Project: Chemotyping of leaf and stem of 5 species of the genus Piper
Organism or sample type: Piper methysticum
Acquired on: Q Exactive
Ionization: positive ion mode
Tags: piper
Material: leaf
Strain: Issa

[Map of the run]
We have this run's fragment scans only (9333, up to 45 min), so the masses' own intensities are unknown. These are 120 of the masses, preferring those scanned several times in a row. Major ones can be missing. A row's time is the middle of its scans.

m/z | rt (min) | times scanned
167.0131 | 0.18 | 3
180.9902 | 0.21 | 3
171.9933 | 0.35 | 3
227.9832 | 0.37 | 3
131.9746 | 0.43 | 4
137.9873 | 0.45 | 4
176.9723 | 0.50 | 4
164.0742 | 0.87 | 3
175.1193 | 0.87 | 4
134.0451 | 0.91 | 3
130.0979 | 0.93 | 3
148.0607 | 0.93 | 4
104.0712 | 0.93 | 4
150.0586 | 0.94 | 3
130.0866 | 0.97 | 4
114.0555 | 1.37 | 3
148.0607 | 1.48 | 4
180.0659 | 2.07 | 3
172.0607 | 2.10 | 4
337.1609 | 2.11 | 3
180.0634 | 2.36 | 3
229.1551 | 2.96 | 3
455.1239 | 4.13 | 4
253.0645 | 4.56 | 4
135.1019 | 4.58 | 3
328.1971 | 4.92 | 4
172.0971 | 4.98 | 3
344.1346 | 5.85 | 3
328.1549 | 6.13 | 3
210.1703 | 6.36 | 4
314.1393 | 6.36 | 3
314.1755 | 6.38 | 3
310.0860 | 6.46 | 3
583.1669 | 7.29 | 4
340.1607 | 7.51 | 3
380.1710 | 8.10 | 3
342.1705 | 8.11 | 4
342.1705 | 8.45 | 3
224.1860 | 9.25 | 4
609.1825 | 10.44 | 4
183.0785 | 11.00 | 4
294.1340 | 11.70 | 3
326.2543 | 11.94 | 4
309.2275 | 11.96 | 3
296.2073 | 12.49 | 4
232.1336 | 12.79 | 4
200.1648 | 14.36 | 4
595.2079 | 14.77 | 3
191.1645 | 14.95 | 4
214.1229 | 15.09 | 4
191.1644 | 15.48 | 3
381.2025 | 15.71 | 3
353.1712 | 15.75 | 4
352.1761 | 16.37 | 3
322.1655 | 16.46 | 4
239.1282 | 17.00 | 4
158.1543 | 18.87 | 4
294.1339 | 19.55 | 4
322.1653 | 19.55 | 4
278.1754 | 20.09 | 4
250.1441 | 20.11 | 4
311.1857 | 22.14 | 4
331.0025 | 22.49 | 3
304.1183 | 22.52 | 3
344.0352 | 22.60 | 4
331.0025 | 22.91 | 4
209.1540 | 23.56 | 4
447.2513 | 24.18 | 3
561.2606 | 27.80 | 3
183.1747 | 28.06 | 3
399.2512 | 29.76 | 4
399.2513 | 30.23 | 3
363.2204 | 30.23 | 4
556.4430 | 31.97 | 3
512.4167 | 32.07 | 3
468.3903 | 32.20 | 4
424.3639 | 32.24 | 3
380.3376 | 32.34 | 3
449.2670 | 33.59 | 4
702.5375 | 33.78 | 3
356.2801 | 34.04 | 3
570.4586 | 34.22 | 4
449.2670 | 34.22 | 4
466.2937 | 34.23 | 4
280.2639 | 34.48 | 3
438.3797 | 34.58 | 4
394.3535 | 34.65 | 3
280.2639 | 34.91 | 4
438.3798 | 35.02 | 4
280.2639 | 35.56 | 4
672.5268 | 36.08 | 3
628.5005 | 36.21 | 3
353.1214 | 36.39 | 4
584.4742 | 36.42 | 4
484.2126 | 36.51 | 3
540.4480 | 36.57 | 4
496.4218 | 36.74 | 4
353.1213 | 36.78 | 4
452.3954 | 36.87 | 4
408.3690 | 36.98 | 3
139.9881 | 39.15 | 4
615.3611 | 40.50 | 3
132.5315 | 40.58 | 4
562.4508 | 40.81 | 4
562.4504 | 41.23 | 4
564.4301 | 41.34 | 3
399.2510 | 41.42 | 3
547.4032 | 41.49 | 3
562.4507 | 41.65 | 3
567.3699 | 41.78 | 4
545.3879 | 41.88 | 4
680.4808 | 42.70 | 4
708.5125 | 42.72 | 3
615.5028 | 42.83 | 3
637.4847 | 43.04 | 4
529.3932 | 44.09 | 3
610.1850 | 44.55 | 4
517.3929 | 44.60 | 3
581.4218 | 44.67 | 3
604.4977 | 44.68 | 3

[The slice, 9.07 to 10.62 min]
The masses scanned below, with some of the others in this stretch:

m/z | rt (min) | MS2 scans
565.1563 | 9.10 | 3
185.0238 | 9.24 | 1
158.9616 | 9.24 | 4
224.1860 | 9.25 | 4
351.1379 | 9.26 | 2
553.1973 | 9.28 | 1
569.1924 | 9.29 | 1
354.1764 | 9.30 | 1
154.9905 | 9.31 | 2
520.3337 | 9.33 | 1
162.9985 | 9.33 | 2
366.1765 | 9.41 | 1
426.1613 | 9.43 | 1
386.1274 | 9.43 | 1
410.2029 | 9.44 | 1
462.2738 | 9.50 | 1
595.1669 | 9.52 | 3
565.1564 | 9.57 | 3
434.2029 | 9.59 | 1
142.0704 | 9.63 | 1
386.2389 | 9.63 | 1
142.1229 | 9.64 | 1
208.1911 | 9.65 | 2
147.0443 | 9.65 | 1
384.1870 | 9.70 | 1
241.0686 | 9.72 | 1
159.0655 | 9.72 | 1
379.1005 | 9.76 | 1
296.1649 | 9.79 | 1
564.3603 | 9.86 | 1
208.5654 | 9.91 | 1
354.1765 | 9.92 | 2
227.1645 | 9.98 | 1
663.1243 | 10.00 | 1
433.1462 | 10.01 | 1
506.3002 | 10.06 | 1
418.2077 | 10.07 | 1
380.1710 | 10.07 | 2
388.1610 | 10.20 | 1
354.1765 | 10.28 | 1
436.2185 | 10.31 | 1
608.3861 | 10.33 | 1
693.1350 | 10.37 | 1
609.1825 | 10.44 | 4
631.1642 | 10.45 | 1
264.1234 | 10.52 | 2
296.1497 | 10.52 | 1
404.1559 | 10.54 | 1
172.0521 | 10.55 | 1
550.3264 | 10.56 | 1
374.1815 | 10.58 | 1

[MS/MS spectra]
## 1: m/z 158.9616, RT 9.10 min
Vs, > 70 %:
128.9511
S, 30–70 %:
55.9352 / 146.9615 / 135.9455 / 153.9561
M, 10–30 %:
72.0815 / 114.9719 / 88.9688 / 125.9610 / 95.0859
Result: Likely salt cluster ion.

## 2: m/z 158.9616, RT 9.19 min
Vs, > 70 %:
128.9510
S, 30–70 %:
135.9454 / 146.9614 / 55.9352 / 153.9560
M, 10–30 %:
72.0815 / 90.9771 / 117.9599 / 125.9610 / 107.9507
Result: Likely salt cluster ion.

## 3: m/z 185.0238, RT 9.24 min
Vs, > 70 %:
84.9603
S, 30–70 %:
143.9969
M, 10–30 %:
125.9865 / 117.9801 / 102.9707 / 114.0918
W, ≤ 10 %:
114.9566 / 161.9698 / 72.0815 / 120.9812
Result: Likely inorganic or metal-containing ion.

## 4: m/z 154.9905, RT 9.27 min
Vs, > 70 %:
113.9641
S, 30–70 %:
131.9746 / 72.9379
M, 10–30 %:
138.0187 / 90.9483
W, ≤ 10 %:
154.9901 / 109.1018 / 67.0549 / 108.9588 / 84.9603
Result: Likely inorganic or metal-containing ion.

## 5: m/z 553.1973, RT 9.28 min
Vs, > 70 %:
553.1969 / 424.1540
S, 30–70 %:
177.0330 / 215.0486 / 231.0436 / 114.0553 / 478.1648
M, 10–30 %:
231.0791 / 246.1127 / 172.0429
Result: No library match. Ranked ion formulas (unconfirmed): C24H33N4O9S+ 0.23. Losses from the precursor: C2H5NO2 to 478.1648, C5H7NO3 to 424.1540. Low-mass fragments fit 114.0553 C5H8NO2+.

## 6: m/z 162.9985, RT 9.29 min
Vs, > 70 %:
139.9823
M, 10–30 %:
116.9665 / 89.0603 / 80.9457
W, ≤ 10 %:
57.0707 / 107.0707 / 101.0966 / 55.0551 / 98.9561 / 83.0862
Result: Likely inorganic or metal-containing ion.

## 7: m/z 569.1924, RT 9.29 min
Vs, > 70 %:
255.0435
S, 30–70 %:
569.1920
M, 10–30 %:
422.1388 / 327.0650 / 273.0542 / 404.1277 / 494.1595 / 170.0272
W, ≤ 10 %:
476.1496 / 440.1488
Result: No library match. No formula scored well. Losses from the precursor: C2H5NO2 to 494.1595.

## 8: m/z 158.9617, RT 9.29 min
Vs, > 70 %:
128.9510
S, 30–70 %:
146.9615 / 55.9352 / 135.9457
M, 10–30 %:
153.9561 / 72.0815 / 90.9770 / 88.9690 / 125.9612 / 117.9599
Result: Likely salt cluster ion.

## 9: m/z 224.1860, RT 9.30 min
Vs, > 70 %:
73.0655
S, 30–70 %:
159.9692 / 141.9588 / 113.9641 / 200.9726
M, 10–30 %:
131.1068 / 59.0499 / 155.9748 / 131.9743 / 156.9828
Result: C10H26NO4+; most likely C10H22O4 as [M+NH4]+. No structure assigned. Much of the strong signal is not assigned to this ion.

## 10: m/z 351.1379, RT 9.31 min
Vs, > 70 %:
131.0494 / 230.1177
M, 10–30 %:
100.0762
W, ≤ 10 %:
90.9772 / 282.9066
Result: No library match. Ranked ion formulas (unconfirmed): C17H23N2O4S+ 0.70. If right, neutral C17H22N2O4S, [M+H]+. If C17H23N2O4S+: fragment formulas: 230.1177 C14H16NO2+, 131.0494 C9H7O+, 100.0762 C5H10NO+.

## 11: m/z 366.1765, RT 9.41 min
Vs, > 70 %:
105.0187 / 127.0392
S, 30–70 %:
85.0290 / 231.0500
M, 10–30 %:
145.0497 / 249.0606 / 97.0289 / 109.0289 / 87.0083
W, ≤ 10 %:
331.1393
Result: Tentatively CCC=CCCOC1OC(COC(=O)CC(=O)O)C(O)C(O)C1O or a related isomer (C15H24O9, [M+NH4]+).
Chance of each structure for C15H24O9 [M+NH4]+:
  CCC=CCCOC1OC(COC(=O)CC(=O)O)C(O)C(O)C1O: 0.34
  something else: 0.66
Peak assignments:
  85.0290 = C4H5O2+
  87.0083 = C3H3O3+
  97.0289 = C5H5O2+
  105.0187 = C3H5O4+
  109.0289 = C6H5O2+
  127.0392 = C6H7O3+
  145.0497 = C6H9O4+
  249.0606 = C9H13O8+ (loss of C6H15NO)
  331.1393 = C15H23O8+ (loss of H2O + NH3)

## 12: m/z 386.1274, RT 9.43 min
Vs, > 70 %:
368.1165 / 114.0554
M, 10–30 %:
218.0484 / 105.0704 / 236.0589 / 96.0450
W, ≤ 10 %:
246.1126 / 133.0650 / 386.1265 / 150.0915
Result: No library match. Ranked ion formulas (unconfirmed): C17H24NO7S+ 0.88; C20H21ClN3O3+ 0.11. If right, neutral C17H23NO7S, [M+H]+. If C17H24NO7S+: peaks explained: 368.1165 C17H22NO6S+, 246.1126 C14H16NO3+, 236.0589 C8H14NO5S+, 218.0484 C8H12NO4S+, 133.0650 C9H9O+, 114.0554 C5H8NO2+, 105.0704 C8H9+, 96.0450 C5H6NO+. Losses from the precursor: H2O to 368.1165.

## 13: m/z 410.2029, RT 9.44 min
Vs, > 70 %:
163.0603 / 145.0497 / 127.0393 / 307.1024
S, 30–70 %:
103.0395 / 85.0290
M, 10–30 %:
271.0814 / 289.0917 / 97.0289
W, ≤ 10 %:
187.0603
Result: C17H32NO10+; most likely C17H28O10 as [M+NH4]+. No structure assigned. Class: Saccharolipids.
Chance of each structure for C17H28O10 [M+NH4]+:
  C=C(C)CCOC1OC(COC(=O)CC(C)(O)CC(=O)O)C(O)C(O)C1O (in silico): 0.17
  something else: 0.83
Peak assignments:
  85.0290 = C4H5O2+
  97.0289 = C5H5O2+
  103.0395 = C4H7O3+
  127.0393 = C6H7O3+
  145.0497 = C6H9O4+
  163.0603 = C6H11O5+
  187.0603 = C8H11O5+
  307.1024 = C12H19O9+ (loss of C5H13NO)

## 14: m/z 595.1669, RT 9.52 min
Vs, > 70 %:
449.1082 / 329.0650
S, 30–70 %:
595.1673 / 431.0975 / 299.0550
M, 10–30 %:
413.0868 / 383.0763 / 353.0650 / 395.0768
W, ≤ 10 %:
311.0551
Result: Ion formula C27H31O15+; adduct and structure open.
Peak assignments:
  299.0550 = C16H11O6+
  311.0551 = C17H11O6+
  383.0763 = C20H15O8+
  413.0868 = C21H17O9+ (loss of C6H14O6)
  431.0975 = C21H19O10+ (loss of C6H12O5)
  449.1082 = C21H21O11+ (loss of C6H10O4)
  595.1673 = precursor

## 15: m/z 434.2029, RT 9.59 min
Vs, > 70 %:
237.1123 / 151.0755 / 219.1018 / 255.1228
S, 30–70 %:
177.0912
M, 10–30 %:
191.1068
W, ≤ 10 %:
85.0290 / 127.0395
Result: C19H32NO10+; most likely C19H28O10 as [M+NH4]+. No structure assigned. Class: Fatty Acyls.
Peak assignments:
  151.0755 = C9H11O2+
  177.0912 = C11H13O2+
  191.1068 = C12H15O2+
  219.1018 = C13H15O3+
  237.1123 = C13H17O4+ (loss of C6H15NO6)
  255.1228 = C13H19O5+ (loss of C6H13NO5)

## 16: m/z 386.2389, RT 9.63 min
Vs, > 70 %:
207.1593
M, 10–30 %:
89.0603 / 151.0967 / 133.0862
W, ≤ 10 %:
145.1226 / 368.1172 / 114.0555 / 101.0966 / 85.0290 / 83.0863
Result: C16H36NO9+; most likely C16H32O9 as [M+NH4]+. No structure assigned. Class: Organooxygen compounds.
Chance of each structure for C16H32O9 [M+NH4]+:
  CCCCOCCOCCOCCOC1OC(CO)C(O)C(O)C1O (in silico): 0.22
  something else: 0.78
Peak assignments:
  89.0603 = C4H9O2+
  101.0966 = C6H13O+
  133.0862 = C6H13O3+
  145.1226 = C8H17O2+
  151.0967 = C6H15O4+
  207.1593 = C10H23O4+ (loss of C6H13NO5)

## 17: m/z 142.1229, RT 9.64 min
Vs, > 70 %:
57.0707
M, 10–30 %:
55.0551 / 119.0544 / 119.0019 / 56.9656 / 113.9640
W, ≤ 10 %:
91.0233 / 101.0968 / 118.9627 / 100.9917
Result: Ion formula C8H16NO+; adduct and structure open.
Peak assignments:
  55.0551 = C4H7+ (loss of C4H9NO)
  57.0707 = C4H9+ (loss of C4H7NO)
  101.0968 = C6H13O+ (loss of C2H3N)

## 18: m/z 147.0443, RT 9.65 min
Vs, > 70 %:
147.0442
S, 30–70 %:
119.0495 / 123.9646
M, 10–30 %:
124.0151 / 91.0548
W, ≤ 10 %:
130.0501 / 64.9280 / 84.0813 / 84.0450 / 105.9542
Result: Ion formula C9H7O2+; adduct and structure open.
Peak assignments:
  91.0548 = C7H7+ (loss of C2O2)
  119.0495 = C8H7O+ (loss of CO)
  147.0442 = precursor

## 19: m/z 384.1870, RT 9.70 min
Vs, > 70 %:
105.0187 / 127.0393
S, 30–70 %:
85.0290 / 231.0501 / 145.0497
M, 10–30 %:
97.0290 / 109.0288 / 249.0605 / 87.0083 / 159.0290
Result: C15H30NO10+; most likely C15H26O10 as [M+NH4]+. No structure assigned. Class: Organooxygen compounds.
Chance of each structure for C15H26O10 [M+NH4]+:
  CCCCOCCOC1OC(COC(=O)CC(=O)O)C(O)C(O)C1O (in silico): 0.19
  something else: 0.81
Peak assignments:
  85.0290 = C4H5O2+
  87.0083 = C3H3O3+
  97.0290 = C5H5O2+
  105.0187 = C3H5O4+
  109.0288 = C6H5O2+
  127.0393 = C6H7O3+
  145.0497 = C6H9O4+
  159.0290 = C6H7O5+

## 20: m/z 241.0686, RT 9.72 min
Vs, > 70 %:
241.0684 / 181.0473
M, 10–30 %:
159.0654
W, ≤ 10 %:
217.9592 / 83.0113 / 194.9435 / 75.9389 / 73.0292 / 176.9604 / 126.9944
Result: Best structure, with high confidence: triacetin, CC(=O)OCC(COC(C)=O)OC(C)=O (C9H14O6, [M+Na]+). Class: Glycerolipids.
Chance of each structure for C9H14O6 [M+Na]+:
  triacetin, CC(=O)OCC(COC(C)=O)OC(C)=O: 0.91
  something else: 0.09
Peak assignments:
  159.0654 = C7H11O4+ (loss of C2H3NaO2)
  181.0473 = C7H10NaO4+ (loss of C2H4O2)
  241.0684 = precursor

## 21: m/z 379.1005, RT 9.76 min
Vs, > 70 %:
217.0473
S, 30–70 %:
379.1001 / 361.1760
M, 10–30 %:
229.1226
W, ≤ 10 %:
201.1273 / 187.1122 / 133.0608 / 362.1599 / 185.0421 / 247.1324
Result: C16H20NaO9+; most likely C16H20O9 as [M+Na]+. No structure assigned. Class: Organooxygen compounds.
Peak assignments:
  187.1122 = C13H15O+ (loss of C3H5NaO8)
  217.0473 = C10H10NaO4+ (loss of C6H10O5)
  379.1001 = precursor

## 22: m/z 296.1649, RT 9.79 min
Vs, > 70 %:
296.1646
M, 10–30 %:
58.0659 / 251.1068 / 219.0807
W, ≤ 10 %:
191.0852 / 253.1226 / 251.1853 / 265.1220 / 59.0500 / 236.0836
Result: C19H22NO2+; most likely C19H22NO2 as [M]+. No structure assigned. Class: Aporphines.
Chance of each structure for C19H22NO2 [M]+:
  COc1ccc2c(c1O)-c1cccc3c1C(C2)[N+](C)(C)CC3: 0.14
  COc1cc2c3c(c1O)-c1ccccc1CC3[N+](C)(C)CC2 (in silico): 0.12
  Annonamine, COc1c(O)cc2c3c1-c1ccccc1CC3[N+](C)(C)CC2: 0.08
  something else: 0.66
Peak assignments:
  58.0659 = C3H8N+
  191.0852 = C15H11+ (loss of C4H11NO2)
  219.0807 = C16H11O+
  251.1068 = C17H15O2+ (loss of C2H7N)
  253.1226 = C17H17O2+ (loss of C2H5N)
  296.1646 = precursor

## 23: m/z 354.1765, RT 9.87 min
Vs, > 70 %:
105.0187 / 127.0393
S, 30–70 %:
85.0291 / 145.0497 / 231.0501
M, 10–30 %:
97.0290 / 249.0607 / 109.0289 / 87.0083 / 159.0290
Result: C14H28NO9+; most likely C14H24O9 as [M+NH4]+. No structure assigned. Class: Fatty Acyls.
Chance of each structure for C14H24O9 [M+NH4]+:
  CC(C)CCOC1OC(COC(=O)CC(=O)O)C(O)C(O)C1O (in silico): 0.07
  CCCCCOC1OC(COC(=O)CC(=O)O)C(O)C(O)C1O (in silico): 0.05
  something else: 0.88
Peak assignments:
  85.0291 = C4H5O2+
  87.0083 = C3H3O3+
  97.0290 = C5H5O2+
  105.0187 = C3H5O4+
  109.0289 = C6H5O2+
  127.0393 = C6H7O3+
  145.0497 = C6H9O4+
  159.0290 = C6H7O5+

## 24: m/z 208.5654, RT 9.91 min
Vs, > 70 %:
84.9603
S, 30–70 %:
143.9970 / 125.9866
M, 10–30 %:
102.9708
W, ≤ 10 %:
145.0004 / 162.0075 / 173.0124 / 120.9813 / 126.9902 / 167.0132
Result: Likely inorganic or metal-containing ion.

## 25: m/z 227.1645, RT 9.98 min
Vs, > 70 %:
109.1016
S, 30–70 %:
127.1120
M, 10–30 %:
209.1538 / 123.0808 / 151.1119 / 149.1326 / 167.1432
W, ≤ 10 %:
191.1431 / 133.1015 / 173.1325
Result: Ion formula C13H23O3+; adduct and structure open.
Peak assignments:
  109.1016 = C8H13+ (loss of C5H10O3)
  123.0808 = C8H11O+ (loss of C5H12O2)
  127.1120 = C8H15O+ (loss of C5H8O2)
  133.1015 = C10H13+
  149.1326 = C11H17+ (loss of C2H6O3)
  151.1119 = C10H15O+ (loss of C3H8O2)
  167.1432 = C11H19O+ (loss of C2H4O2)
  173.1325 = C13H17+ (loss of 3 H2O)
  191.1431 = C13H19O+ (loss of 2 H2O)
  209.1538 = C13H21O2+ (loss of H2O)

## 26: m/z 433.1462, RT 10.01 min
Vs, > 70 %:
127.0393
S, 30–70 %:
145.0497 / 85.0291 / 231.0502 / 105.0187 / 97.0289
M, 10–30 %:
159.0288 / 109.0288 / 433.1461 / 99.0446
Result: C17H25N2O11+; most likely C17H21NO11 as [M+NH4]+. No structure assigned. Class: Organooxygen compounds.
Chance of each structure for C17H21NO11 [M+NH4]+:
  N#CC=C1C=CC(O)C(O)C1OC1OC(COC(=O)CC(=O)O)C(O)C(O)C1O (in silico): 0.07
  O=C(O)CC(=O)OCC1OC(Oc2ccc(CC[N+](=O)[O-])cc2)C(O)C(O)C1O (in silico): 0.04
  something else: 0.89
Peak assignments:
  85.0291 = C4H5O2+
  97.0289 = C5H5O2+
  99.0446 = C5H7O2+
  105.0187 = C3H5O4+
  109.0288 = C6H5O2+
  127.0393 = C6H7O3+
  145.0497 = C6H9O4+
  159.0288 = C6H7O5+
  231.0502 = C9H11O7+
  433.1461 = precursor

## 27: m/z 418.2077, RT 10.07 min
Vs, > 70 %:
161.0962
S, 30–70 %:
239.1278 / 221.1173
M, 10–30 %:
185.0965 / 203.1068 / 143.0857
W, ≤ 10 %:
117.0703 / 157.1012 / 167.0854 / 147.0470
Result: C19H32NO9+; most likely C19H28O9 as [M+NH4]+. No structure assigned.
Peak assignments:
  117.0703 = C9H9+
  143.0857 = C11H11+
  157.1012 = C12H13+
  161.0962 = C11H13O+
  167.0854 = C13H11+
  185.0965 = C13H13O+
  203.1068 = C13H15O2+
  221.1173 = C13H17O3+ (loss of C6H15NO6)
  239.1278 = C13H19O4+ (loss of C6H13NO5)

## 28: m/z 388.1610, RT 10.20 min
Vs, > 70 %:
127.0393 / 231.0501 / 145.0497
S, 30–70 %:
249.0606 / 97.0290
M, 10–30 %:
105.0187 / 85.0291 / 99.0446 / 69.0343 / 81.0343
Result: C17H26NO9+; most likely C17H22O9 as [M+NH4]+. No structure assigned. Class: Organooxygen compounds.
Chance of each structure for C17H22O9 [M+NH4]+:
  O=C(O)CC(=O)OCC1OC(OCCc2ccccc2)C(O)C(O)C1O (in silico): 0.19
  something else: 0.81
Peak assignments:
  69.0343 = C4H5O+
  81.0343 = C5H5O+
  85.0291 = C4H5O2+
  97.0290 = C5H5O2+
  99.0446 = C5H7O2+
  105.0187 = C3H5O4+
  127.0393 = C6H7O3+
  145.0497 = C6H9O4+
  231.0501 = C9H11O7+ (loss of C8H15NO2)
  249.0606 = C9H13O8+ (loss of C8H13NO)

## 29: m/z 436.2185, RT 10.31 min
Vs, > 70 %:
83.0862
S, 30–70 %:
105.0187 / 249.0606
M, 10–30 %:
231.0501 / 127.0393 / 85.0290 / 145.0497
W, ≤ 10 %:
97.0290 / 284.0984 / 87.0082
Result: C19H34NO10+; most likely C19H30O10 as [M+NH4]+. No structure assigned.
Chance of each structure for C19H30O10 [M+NH4]+:
  CC(C)C1=C(OC2OC(COC(=O)CC(=O)O)C(O)C(O)C2O)CC(C)(O)CC1: 0.15
  CC(C)C1=CC(OC2OC(COC(=O)CC(=O)O)C(O)C(O)C2O)C(C)(O)CC1: 0.15
  something else: 0.70
Peak assignments:
  83.0862 = C6H11+
  85.0290 = C4H5O2+
  87.0082 = C3H3O3+
  97.0290 = C5H5O2+
  105.0187 = C3H5O4+
  127.0393 = C6H7O3+
  145.0497 = C6H9O4+
  231.0501 = C9H11O7+
  249.0606 = C9H13O8+ (loss of C10H21NO2)
  284.0984 = C9H18NO9+ (loss of C10H16O)

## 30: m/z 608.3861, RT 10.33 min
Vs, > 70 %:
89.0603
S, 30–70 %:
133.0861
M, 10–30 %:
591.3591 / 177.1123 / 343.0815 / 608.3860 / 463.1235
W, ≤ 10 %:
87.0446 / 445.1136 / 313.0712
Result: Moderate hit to HO-PEG13-OH, OCCOCCOCCOCCOCCOCCOCCOCCOCCOCCOCCOCCOCCO; C26H54O14 as [M+NH4]+. The formula is firmer than the structure.
Peak assignments:
  87.0446 = C4H7O2+
  89.0603 = C4H9O2+
  133.0861 = C6H13O3+
  177.1123 = C8H17O4+
  608.3860 = precursor

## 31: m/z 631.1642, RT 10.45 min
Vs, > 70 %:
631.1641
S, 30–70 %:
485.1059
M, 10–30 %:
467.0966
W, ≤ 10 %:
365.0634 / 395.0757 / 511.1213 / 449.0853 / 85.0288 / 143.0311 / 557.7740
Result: Tentatively COc1cc(-c2cc(=O)c3c(O)c(C4OC(CO)C(O)C(O)C4OC4OC(C)C(O)C(O)C4O)c(O)cc3o2)ccc1O or a related isomer (C28H32O15, [M+Na]+). Class: Flavonoids.
Chance of each structure for C28H32O15 [M+Na]+:
  COc1cc(-c2cc(=O)c3c(O)c(C4OC(CO)C(O)C(O)C4OC4OC(C)C(O)C(O)C4O)c(O)cc3o2)ccc1O: 0.10
  something else: 0.90
Peak assignments:
  365.0634 = C18H14NaO7+
  395.0757 = C21H15O8+
  449.0853 = C22H18NaO9+ (loss of C6H14O6)
  467.0966 = C22H20NaO10+ (loss of C6H12O5)
  485.1059 = C22H22NaO11+ (loss of C6H10O4)
  511.1213 = C24H24NaO11+ (loss of C4H8O4)
  631.1641 = precursor

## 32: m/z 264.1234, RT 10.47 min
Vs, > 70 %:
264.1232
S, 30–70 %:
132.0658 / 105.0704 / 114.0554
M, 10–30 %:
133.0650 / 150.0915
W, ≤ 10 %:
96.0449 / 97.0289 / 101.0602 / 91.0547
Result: Ion formula C14H18NO4+; adduct and structure open.
Peak assignments:
  91.0547 = C7H7+ (loss of C7H11NO4)
  96.0449 = C5H6NO+ (loss of C9H12O3)
  97.0289 = C5H5O2+ (loss of C9H13NO2)
  101.0602 = C5H9O2+ (loss of C9H9NO2)
  105.0704 = C8H9+ (loss of C6H9NO4)
  114.0554 = C5H8NO2+ (loss of C9H10O2)
  132.0658 = C5H10NO3+ (loss of C9H8O)
  133.0650 = C9H9O+ (loss of C5H9NO3)
  150.0915 = C9H12NO+ (loss of C5H6O3)
  264.1232 = precursor

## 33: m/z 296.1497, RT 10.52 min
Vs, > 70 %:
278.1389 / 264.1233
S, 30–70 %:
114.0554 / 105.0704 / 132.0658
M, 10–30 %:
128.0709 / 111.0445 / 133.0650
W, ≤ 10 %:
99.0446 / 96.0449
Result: C15H22NO5+; most likely C15H21NO5 as [M+H]+. No structure assigned. Class: Organooxygen compounds.
Peak assignments:
  96.0449 = C5H6NO+
  99.0446 = C5H7O2+ (loss of C10H15NO3)
  105.0704 = C8H9+ (loss of C7H13NO5)
  111.0445 = C6H7O2+ (loss of C9H15NO3)
  114.0554 = C5H8NO2+ (loss of C10H14O3)
  128.0709 = C6H10NO2+ (loss of C9H12O3)
  132.0658 = C5H10NO3+ (loss of C10H12O2)
  133.0650 = C9H9O+ (loss of C6H13NO4)
  264.1233 = C14H18NO4+ (loss of CH4O)
  278.1389 = C15H20NO4+ (loss of H2O)

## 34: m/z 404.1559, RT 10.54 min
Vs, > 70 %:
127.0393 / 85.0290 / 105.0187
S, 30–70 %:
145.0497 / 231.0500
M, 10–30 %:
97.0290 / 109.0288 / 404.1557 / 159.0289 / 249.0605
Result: C17H26NO10+; most likely C17H22O10 as [M+NH4]+. No structure assigned.
Chance of each structure for C17H22O10 [M+NH4]+:
  O=C(O)CC(=O)OCC1OC(OCCc2ccc(O)cc2)C(O)C(O)C1O: 0.15
  O=C(O)CC(=O)OCC1OC(Oc2ccc(CCO)cc2)C(O)C(O)C1O (in silico): 0.05
  something else: 0.80
Peak assignments:
  85.0290 = C4H5O2+
  97.0290 = C5H5O2+
  105.0187 = C3H5O4+
  109.0288 = C6H5O2+
  127.0393 = C6H7O3+
  145.0497 = C6H9O4+
  159.0289 = C6H7O5+
  231.0500 = C9H11O7+ (loss of C8H15NO3)
  249.0605 = C9H13O8+ (loss of C8H13NO2)
  404.1557 = precursor

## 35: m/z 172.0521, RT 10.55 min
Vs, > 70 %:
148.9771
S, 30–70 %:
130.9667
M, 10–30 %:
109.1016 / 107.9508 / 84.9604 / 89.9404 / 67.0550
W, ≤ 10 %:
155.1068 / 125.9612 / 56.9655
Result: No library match. No formula scored well.

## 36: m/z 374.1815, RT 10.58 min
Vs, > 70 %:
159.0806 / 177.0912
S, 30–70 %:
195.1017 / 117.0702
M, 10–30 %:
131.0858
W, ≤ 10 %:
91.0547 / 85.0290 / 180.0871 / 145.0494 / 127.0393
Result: C17H28NO8+; most likely C17H24O8 as [M+NH4]+. No structure assigned. Class: Fatty Acyls.
Chance of each structure for C17H24O8 [M+NH4]+:
  Benzenepentanoic acid, beta-(hexopyranosyloxy)-, O=C(O)CC(CCc1ccccc1)OC1OC(CO)C(O)C(O)C1O: 0.11
  something else: 0.89
Peak assignments:
  91.0547 = C7H7+
  117.0702 = C9H9+
  131.0858 = C10H11+
  159.0806 = C11H11O+
  177.0912 = C11H13O2+ (loss of C6H15NO6)
  195.1017 = C11H15O3+ (loss of C6H13NO5)

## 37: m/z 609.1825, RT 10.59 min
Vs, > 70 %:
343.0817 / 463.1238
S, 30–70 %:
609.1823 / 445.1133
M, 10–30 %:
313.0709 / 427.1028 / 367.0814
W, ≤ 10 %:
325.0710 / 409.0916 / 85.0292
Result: Appears at about the same time as scan 31, and together they fit one molecule, C28H32O15, as [M+Na]+ there and [M+H]+ here. Tentatively COc1cc(-c2cc(=O)c3c(O)c(C4OC(CO)C(O)C(O)C4OC4OC(C)C(O)C(O)C4O)c(O)cc3o2)ccc1O or a related isomer (C28H32O15, [M+H]+).
Peak assignments:
  85.0292 = C4H5O2+
  313.0709 = C17H13O6+
  325.0710 = C18H13O6+
  343.0817 = C18H15O7+
  367.0814 = C20H15O7+
  427.1028 = C22H19O9+ (loss of C6H14O6)
  445.1133 = C22H21O10+ (loss of C6H12O5)
  463.1238 = C22H23O11+ (loss of C6H10O4)
  609.1823 = precursor

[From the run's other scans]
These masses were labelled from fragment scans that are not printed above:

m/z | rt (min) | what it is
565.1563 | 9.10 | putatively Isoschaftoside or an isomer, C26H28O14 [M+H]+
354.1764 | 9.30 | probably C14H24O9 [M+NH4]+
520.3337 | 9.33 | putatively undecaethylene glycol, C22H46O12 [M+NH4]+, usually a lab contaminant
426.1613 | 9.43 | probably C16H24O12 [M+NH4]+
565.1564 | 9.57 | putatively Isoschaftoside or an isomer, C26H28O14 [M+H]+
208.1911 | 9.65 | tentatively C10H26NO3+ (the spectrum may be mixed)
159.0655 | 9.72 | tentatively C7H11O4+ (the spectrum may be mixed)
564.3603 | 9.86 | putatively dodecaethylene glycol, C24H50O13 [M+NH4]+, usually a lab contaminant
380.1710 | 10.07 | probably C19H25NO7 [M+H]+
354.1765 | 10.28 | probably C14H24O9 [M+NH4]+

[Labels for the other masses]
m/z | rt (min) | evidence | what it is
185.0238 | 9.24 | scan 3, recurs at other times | probably an inorganic or metal-containing ion (perhaps background, or a peak's tail)
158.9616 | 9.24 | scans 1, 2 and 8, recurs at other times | probably a salt cluster ion (perhaps background, or a peak's tail)
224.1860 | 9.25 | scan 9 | probably C10H22O4 [M+NH4]+ (the spectrum may be mixed)
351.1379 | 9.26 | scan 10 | no label
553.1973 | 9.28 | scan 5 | no label
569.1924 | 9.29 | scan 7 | no label
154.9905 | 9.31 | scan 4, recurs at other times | probably an inorganic or metal-containing ion (perhaps background, or a peak's tail)
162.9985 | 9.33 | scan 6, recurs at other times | probably an inorganic or metal-containing ion (perhaps background, or a peak's tail)
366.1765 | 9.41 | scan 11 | tentatively CCC=CCCOC1OC(COC(=O)CC(=O)O)C(O)C(O)C1O or an isomer, C15H24O9 [M+NH4]+
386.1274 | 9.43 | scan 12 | no label
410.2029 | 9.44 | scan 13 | probably C17H28O10 [M+NH4]+
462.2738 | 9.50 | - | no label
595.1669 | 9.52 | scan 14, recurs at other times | C27H31O15+ (perhaps background, or a peak's tail)
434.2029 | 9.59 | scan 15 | probably C19H28O10 [M+NH4]+
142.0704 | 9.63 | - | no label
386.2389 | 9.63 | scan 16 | probably C16H32O9 [M+NH4]+
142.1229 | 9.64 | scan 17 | C8H16NO+
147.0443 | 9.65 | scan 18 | C9H7O2+
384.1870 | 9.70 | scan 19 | probably C15H26O10 [M+NH4]+
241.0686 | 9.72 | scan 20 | triacetin, C9H14O6 [M+Na]+
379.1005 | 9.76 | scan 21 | probably C16H20O9 [M+Na]+
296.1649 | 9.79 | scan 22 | probably C19H22NO2 [M]+
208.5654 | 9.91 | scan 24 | probably an inorganic or metal-containing ion
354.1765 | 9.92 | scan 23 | probably C14H24O9 [M+NH4]+
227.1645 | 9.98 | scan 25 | C13H23O3+
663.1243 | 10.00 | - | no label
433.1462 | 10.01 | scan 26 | probably C17H21NO11 [M+NH4]+
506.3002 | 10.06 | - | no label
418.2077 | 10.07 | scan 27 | probably C19H28O9 [M+NH4]+
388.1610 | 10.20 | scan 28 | probably C17H22O9 [M+NH4]+
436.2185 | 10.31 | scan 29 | probably C19H30O10 [M+NH4]+
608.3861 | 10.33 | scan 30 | tentatively HO-PEG13-OH or an isomer, C26H54O14 [M+NH4]+, usually a lab contaminant
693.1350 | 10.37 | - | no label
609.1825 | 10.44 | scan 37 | tentatively COc1cc(-c2cc(=O)c3c(O)c(C4OC(CO)C(O)C(O)C4OC4OC(C)C(O)C(O)C4O)c(O)cc3o2)ccc1O or an isomer, C28H32O15 [M+H]+
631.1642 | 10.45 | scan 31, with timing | probably [M+Na]+ of the molecule that gives 609.1825 (C28H32O15)
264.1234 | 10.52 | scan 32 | C14H18NO4+
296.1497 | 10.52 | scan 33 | probably C15H21NO5 [M+H]+
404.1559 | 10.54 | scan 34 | probably C17H22O10 [M+NH4]+
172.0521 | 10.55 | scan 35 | no label
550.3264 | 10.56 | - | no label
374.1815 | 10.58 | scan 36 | probably C17H24O8 [M+NH4]+

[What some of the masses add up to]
- At 10.44 min, 2 masses probably come from one molecule, tentatively COc1cc(-c2cc(=O)c3c(O)c(C4OC(CO)C(O)C(O)C4OC4OC(C)C(O)C(O)C4O)c(O)cc3o2)ccc1O or an isomer (C28H32O15): 609.1825 [M+H]+ and 631.1642 [M+Na]+.